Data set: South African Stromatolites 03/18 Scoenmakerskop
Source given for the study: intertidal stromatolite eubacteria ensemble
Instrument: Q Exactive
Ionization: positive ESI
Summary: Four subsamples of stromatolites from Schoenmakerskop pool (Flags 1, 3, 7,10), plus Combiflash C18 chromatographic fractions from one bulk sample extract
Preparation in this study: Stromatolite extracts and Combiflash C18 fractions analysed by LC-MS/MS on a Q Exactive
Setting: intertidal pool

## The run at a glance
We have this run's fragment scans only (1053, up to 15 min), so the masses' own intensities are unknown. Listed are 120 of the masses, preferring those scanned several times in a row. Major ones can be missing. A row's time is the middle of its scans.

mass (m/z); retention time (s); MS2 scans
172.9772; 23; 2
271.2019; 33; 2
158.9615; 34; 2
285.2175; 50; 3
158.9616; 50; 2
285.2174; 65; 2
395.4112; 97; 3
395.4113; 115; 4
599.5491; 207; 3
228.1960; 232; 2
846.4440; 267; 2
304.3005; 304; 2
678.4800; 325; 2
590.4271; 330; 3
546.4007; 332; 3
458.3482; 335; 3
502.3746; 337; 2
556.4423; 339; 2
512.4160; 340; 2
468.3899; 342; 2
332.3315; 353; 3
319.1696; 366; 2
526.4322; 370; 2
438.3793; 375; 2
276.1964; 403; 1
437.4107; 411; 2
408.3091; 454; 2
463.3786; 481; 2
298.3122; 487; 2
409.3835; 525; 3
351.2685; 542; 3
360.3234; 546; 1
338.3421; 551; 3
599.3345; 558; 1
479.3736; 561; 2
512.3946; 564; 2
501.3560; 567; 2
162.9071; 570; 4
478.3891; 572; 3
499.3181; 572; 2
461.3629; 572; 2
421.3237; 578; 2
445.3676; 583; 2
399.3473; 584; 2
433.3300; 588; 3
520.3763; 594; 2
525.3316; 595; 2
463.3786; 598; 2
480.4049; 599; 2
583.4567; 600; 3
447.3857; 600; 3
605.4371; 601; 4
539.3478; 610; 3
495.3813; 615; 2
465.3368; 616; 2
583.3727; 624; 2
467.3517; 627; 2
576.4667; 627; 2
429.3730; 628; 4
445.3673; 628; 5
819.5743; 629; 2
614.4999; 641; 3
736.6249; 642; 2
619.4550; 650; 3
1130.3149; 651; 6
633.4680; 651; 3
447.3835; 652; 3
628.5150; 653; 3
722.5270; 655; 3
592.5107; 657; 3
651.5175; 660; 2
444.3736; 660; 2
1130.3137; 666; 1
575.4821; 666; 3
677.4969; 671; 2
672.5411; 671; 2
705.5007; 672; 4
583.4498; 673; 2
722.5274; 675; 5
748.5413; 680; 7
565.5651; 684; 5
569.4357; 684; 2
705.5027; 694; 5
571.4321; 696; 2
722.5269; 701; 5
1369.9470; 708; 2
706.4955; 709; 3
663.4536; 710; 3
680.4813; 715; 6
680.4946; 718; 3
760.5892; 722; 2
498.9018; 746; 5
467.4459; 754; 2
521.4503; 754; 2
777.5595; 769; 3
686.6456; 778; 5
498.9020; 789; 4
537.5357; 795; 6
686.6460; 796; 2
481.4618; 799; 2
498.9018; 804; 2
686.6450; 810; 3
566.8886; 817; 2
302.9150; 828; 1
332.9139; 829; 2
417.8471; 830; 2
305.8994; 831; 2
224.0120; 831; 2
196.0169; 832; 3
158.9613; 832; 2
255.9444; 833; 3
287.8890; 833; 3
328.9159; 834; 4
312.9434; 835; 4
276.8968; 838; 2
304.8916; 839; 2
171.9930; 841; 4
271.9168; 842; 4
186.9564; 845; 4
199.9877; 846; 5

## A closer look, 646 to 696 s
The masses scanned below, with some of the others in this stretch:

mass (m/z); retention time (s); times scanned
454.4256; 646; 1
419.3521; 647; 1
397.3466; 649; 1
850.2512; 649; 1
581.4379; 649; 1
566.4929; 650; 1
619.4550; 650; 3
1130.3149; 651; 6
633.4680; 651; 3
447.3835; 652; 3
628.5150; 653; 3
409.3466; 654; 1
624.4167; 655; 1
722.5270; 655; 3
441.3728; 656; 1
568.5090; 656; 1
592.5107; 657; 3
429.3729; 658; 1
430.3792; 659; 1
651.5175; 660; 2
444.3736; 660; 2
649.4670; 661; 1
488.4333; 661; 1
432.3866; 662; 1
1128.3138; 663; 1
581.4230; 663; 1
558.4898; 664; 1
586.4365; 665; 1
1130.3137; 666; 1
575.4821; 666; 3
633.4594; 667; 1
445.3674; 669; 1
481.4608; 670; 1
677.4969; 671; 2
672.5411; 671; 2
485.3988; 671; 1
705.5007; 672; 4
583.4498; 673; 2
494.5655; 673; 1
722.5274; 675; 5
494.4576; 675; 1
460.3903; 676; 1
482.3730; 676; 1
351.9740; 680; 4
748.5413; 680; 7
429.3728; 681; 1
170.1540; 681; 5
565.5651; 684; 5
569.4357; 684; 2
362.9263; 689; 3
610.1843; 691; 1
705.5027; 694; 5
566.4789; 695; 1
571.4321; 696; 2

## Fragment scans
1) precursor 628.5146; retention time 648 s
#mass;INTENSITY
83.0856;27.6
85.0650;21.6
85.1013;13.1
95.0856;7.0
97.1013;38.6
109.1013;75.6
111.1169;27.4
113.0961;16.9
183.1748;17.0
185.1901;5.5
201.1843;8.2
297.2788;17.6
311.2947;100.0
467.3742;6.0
Best ion formula, uncertain: C36H70NO7+.

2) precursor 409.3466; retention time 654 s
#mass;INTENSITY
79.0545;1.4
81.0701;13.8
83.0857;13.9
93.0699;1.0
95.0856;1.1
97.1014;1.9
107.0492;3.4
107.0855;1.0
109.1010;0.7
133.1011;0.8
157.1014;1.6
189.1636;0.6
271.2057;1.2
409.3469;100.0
The ion is C29H45O+. Likely class: Steroids and steroid derivatives.

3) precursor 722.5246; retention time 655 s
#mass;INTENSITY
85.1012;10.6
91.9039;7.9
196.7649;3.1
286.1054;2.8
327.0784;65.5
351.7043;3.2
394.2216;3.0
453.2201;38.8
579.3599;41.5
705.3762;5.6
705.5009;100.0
Best ion formula, uncertain: C45H73NO4P+.
Chance of each structure for C45H69O4P [M+NH4]+: tris(4-nonylphenyl) phosphate, CCCCCCCCCc1ccc(OP(=O)(Oc2ccc(CCCCCCCCC)cc2)Oc2ccc(CCCCCCCCC)cc2)cc1 (0.20) | tris(2-nonylphenyl) phosphate, CCCCCCCCCc1ccccc1OP(=O)(Oc1ccccc1CCCCCCCCC)Oc1ccccc1CCCCCCCCC (0.05) | (3-nonylphenyl) bis(4-nonylphenyl) phosphate, CCCCCCCCCc1ccc(OP(=O)(Oc2ccc(CCCCCCCCC)cc2)Oc2cccc(CCCCCCCCC)c2)cc1 (0.03) | CC(C)CCCCCCc1ccc(OP(=O)(Oc2ccc(CCCCCCC(C)C)cc2)Oc2ccc(CCCCCCC(C)C)cc2)cc1 (in silico) (0.03) | other (0.69)

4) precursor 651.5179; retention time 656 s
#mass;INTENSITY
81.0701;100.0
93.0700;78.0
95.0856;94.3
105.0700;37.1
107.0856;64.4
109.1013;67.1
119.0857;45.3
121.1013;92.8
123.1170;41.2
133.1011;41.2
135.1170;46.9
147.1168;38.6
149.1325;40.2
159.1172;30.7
Candidate ion formulas, none certain: C39H71O7+ 0.47. Low-mass fragments fit 121.1013 C9H13+, 109.1013 C8H13+, 95.0856 C7H11+, 93.0700 C7H9+, 81.0701 C6H9+.

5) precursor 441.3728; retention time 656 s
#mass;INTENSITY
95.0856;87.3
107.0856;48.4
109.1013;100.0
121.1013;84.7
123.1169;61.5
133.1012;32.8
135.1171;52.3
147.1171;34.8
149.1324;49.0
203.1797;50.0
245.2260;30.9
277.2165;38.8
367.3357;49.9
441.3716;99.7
The ion is C30H49O2+. Likely class: Prenol lipids.

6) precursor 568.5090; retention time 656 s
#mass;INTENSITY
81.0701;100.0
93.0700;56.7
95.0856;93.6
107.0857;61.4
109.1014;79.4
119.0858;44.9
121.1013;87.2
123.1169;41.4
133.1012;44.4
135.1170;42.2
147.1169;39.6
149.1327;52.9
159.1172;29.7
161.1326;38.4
Best ion formula, uncertain: C38H66NO2+.

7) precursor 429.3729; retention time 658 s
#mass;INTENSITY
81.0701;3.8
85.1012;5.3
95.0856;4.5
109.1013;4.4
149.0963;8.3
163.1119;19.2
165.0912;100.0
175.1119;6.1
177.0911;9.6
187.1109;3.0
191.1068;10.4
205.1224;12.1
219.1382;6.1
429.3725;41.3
The ion is C29H49O2+. Likely class: Prenol lipids.

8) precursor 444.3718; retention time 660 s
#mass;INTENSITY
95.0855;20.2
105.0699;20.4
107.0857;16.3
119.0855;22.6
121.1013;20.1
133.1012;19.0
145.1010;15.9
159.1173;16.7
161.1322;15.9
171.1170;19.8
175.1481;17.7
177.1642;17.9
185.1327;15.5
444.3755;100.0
Low-mass fragments fit 171.1170 C13H15+, 121.1013 C9H13+, 119.0855 C9H11+, 105.0699 C8H9+, 95.0855 C7H11+.

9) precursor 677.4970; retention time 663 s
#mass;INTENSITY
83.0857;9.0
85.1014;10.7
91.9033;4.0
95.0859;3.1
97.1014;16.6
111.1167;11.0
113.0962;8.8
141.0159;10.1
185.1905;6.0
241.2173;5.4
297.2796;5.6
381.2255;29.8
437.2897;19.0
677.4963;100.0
C38H70NaO8+; most likely C38H70O8 as [M+Na]+. No structure assigned. Likely class: Carboxylic acids and derivatives.

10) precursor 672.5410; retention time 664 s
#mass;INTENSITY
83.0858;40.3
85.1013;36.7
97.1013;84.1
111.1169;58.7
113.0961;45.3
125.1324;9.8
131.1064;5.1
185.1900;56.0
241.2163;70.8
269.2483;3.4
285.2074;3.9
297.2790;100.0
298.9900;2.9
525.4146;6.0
Appears at about the same time as scan 9, and together they fit one molecule, C38H70O8, as [M+Na]+ there and [M+NH4]+ here. That would make the ion C38H74NO8+.

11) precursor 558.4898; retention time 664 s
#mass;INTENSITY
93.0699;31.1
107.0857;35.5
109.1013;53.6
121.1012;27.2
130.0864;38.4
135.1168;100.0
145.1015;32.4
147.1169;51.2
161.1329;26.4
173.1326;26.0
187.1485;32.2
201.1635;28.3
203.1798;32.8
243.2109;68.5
Best ion formula, uncertain: C36H64NO3+.

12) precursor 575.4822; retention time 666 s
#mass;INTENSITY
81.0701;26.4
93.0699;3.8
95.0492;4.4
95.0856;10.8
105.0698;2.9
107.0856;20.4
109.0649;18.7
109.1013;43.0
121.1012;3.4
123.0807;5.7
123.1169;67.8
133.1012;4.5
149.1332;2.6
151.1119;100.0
Candidate ion formulas, none certain: C40H63O2+ 0.88. Low-mass fragments fit 151.1119 C10H15O+, 123.1169 C9H15+, 109.1013 C8H13+, 107.0856 C8H11+, 81.0701 C6H9+.

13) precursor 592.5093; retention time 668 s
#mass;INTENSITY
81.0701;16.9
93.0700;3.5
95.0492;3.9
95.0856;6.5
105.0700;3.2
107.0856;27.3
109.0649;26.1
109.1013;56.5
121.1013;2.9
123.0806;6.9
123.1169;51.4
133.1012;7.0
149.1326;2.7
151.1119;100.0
Candidate ion formulas, none certain: C40H66NO2+ 0.87. Low-mass fragments fit 123.1169 C9H15+, 109.1013 C8H13+, 109.0649 C7H9O+, 107.0856 C8H11+, 81.0701 C6H9+.

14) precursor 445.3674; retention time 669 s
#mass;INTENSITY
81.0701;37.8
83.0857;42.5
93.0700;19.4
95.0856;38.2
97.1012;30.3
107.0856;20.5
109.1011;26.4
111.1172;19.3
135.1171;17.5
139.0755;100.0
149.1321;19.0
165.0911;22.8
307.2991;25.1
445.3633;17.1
The ion is C29H49O3+.
Chance of each structure for C29H48O3 [M+H]+: Cc1c(C)c2c(c(C=O)c1O)CCC(C)(CCCC(C)CCCC(C)CCCC(C)C)O2 (0.08) | CC(=CCC1=C(C)C(=O)C2(C)OC2(C)C1=O)CCCC(C)CCCC(C)CCCC(C)C (0.04) | other (0.88)

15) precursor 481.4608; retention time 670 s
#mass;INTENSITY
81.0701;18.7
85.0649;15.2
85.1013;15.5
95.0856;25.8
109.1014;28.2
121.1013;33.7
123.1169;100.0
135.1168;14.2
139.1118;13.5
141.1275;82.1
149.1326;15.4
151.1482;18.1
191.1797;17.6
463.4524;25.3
The ion is C31H61O3+.

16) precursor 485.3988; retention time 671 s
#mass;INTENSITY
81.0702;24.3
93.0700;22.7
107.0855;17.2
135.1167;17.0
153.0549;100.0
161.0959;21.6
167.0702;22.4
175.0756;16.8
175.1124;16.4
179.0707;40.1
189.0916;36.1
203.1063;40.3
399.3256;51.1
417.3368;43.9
Best ion formula, uncertain: C32H53O3+.

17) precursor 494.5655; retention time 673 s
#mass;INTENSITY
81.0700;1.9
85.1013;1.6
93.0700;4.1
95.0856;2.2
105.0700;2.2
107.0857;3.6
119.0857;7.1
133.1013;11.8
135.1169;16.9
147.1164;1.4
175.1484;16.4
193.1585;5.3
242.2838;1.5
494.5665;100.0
Candidate ion formulas, none certain: C34H72N+ 0.63. Low-mass fragments fit 135.1169 C10H15+, 133.1013 C10H13+, 119.0857 C9H11+, 107.0857 C8H11+, 93.0700 C7H9+.

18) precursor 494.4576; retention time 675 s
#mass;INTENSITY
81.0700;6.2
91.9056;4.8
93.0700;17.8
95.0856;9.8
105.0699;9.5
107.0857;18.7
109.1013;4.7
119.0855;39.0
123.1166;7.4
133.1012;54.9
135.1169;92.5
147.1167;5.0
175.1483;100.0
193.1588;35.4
Best ion formula, uncertain: C31H60NO3+.

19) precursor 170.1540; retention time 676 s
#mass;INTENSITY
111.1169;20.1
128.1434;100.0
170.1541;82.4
C10H20NO+; most likely C10H19NO as [M+H]+. No structure assigned.

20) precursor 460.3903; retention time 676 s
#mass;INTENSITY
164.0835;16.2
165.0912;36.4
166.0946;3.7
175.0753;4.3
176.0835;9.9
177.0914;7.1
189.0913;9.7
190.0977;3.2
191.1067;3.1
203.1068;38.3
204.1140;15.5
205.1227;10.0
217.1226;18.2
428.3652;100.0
Candidate ion formulas, none certain: C28H50N3O2+ 0.41. Precursor loses CH4O to 428.3652.

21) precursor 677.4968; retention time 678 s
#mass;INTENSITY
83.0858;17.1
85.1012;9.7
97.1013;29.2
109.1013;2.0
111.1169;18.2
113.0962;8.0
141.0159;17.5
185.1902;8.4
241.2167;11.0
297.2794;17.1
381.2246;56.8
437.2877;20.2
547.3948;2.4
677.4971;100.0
C38H70NaO8+; most likely C38H70O8 as [M+Na]+. No structure assigned. Likely class: Carboxylic acids and derivatives.

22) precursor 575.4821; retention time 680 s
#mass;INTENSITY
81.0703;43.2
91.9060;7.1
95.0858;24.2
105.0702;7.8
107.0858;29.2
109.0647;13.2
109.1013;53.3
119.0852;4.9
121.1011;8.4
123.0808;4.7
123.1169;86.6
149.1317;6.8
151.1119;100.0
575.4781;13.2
Candidate ion formulas, none certain: C40H63O2+ 0.80. Low-mass fragments fit 151.1119 C10H15O+, 123.1169 C9H15+, 109.1013 C8H13+, 107.0858 C8H11+, 81.0703 C6H9+.

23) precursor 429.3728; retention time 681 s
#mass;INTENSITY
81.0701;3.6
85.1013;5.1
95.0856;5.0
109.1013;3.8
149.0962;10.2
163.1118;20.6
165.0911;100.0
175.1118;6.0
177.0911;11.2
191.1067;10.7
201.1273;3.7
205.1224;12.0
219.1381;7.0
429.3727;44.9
The ion is C29H49O2+. Likely class: Prenol lipids.

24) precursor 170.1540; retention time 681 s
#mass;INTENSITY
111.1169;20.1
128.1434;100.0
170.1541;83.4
C10H20NO+; most likely C10H19NO as [M+H]+. No structure assigned.

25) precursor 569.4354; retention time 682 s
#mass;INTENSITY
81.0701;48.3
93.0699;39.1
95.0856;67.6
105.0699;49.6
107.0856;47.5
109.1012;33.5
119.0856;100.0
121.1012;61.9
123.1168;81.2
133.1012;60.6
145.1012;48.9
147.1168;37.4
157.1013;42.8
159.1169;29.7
Level 3: C40H56O2 | [M+H]+ | Zeaxanthin or isomer | CC(C=CC=C(C)C=CC1=C(C)CC(O)CC1(C)C)=CC=CC=C(C)C=CC=C(C)C=CC1=C(C)CC(O)CC1(C)C. Class: Prenol lipids.

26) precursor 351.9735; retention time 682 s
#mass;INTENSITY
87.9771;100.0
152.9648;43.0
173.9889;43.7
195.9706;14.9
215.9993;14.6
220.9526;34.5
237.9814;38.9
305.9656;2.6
Likely inorganic or metal-containing ion.

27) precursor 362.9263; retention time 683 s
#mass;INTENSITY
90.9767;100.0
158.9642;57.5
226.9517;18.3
Likely salt cluster ion.

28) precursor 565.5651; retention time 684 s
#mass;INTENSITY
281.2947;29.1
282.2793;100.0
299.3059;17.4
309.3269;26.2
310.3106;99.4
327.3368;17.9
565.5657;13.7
[M+H]+ of C36H72N2O2; probably N-[2-(hexadecanoylamino)ethyl]octadecanamide, CCCCCCCCCCCCCCCCCC(=O)NCCNC(=O)CCCCCCCCCCCCCCC or a near isomer. Likely class: Fatty Acyls.

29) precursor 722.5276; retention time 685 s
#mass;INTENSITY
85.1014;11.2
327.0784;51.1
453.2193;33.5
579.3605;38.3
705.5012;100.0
Best ion formula, uncertain: C45H73NO4P+.
Chance of each structure for C45H69O4P [M+NH4]+: tris(4-nonylphenyl) phosphate, CCCCCCCCCc1ccc(OP(=O)(Oc2ccc(CCCCCCCCC)cc2)Oc2ccc(CCCCCCCCC)cc2)cc1 (0.20) | tris(2-nonylphenyl) phosphate, CCCCCCCCCc1ccccc1OP(=O)(Oc1ccccc1CCCCCCCCC)Oc1ccccc1CCCCCCCCC (0.05) | (3-nonylphenyl) bis(4-nonylphenyl) phosphate, CCCCCCCCCc1ccc(OP(=O)(Oc2ccc(CCCCCCCCC)cc2)Oc2cccc(CCCCCCCCC)c2)cc1 (0.03) | CC(C)CCCCCCc1ccc(OP(=O)(Oc2ccc(CCCCCCC(C)C)cc2)Oc2ccc(CCCCCCC(C)C)cc2)cc1 (in silico) (0.03) | other (0.69)

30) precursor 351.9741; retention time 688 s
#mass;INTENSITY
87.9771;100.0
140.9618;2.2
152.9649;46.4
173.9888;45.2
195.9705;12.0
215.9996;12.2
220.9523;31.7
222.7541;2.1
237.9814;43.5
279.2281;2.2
Likely inorganic or metal-containing ion.

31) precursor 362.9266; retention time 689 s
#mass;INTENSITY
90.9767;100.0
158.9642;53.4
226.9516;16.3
Likely salt cluster ion.

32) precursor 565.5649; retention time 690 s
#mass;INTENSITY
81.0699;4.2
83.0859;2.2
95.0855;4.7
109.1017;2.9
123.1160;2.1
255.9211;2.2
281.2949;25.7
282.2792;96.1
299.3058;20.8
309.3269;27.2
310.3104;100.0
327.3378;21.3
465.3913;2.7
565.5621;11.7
[M+H]+ of C36H72N2O2; probably N-[2-(hexadecanoylamino)ethyl]octadecanamide, CCCCCCCCCCCCCCCCCC(=O)NCCNC(=O)CCCCCCCCCCCCCCC or a near isomer. Likely class: Fatty Acyls.

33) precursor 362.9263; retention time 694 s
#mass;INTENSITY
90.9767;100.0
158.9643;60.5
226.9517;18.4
Likely salt cluster ion.

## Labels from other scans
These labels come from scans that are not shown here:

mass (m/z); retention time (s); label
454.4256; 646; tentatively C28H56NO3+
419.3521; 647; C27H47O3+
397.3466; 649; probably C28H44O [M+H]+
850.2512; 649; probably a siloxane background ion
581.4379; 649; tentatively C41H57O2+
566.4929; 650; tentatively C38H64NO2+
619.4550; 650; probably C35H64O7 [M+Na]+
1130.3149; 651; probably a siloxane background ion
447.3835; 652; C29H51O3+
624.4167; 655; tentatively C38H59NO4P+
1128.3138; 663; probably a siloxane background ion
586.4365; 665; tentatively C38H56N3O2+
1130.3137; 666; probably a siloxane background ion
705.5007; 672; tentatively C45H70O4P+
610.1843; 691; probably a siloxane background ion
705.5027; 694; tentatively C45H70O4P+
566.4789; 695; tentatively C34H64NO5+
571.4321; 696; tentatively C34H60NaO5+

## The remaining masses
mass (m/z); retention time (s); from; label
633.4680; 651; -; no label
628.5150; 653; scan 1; tentatively C36H70NO7+
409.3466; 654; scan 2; C29H45O+
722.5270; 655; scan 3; tentatively C45H73NO4P+
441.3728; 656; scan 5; C30H49O2+
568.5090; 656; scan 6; tentatively C38H66NO2+
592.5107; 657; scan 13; no label
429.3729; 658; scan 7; C29H49O2+
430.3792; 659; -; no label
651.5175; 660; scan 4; no label
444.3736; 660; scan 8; no label
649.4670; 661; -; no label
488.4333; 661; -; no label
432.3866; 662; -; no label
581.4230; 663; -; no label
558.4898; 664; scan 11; tentatively C36H64NO3+
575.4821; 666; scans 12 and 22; no label
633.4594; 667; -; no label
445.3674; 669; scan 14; C29H49O3+
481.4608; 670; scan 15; C31H61O3+
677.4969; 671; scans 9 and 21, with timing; probably [M+Na]+ of the molecule that gives 672.5411 (C38H70O8)
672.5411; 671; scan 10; probably C38H70O8 [M+NH4]+
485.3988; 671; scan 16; tentatively C32H53O3+
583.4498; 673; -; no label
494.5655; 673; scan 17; no label
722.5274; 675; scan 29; tentatively C45H73NO4P+
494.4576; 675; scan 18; tentatively C31H60NO3+
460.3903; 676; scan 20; no label
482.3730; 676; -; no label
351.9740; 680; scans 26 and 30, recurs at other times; probably an inorganic or metal-containing ion (perhaps background, or a peak's tail)
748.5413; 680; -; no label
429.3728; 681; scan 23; C29H49O2+
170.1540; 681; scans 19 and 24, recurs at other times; probably C10H19NO [M+H]+ (perhaps background, or a peak's tail)
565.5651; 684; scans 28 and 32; likely N-[2-(hexadecanoylamino)ethyl]octadecanamide or an isomer, C36H72N2O2 [M+H]+, usually a lab contaminant
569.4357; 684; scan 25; tentatively Zeaxanthin or an isomer, C40H56O2 [M+H]+
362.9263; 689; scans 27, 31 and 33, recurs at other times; probably a salt cluster ion (perhaps background, or a peak's tail)

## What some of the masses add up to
- At 671 s, 2 masses probably come from one molecule, C38H70O8: 672.5411 [M+NH4]+ and 677.4969 [M+Na]+.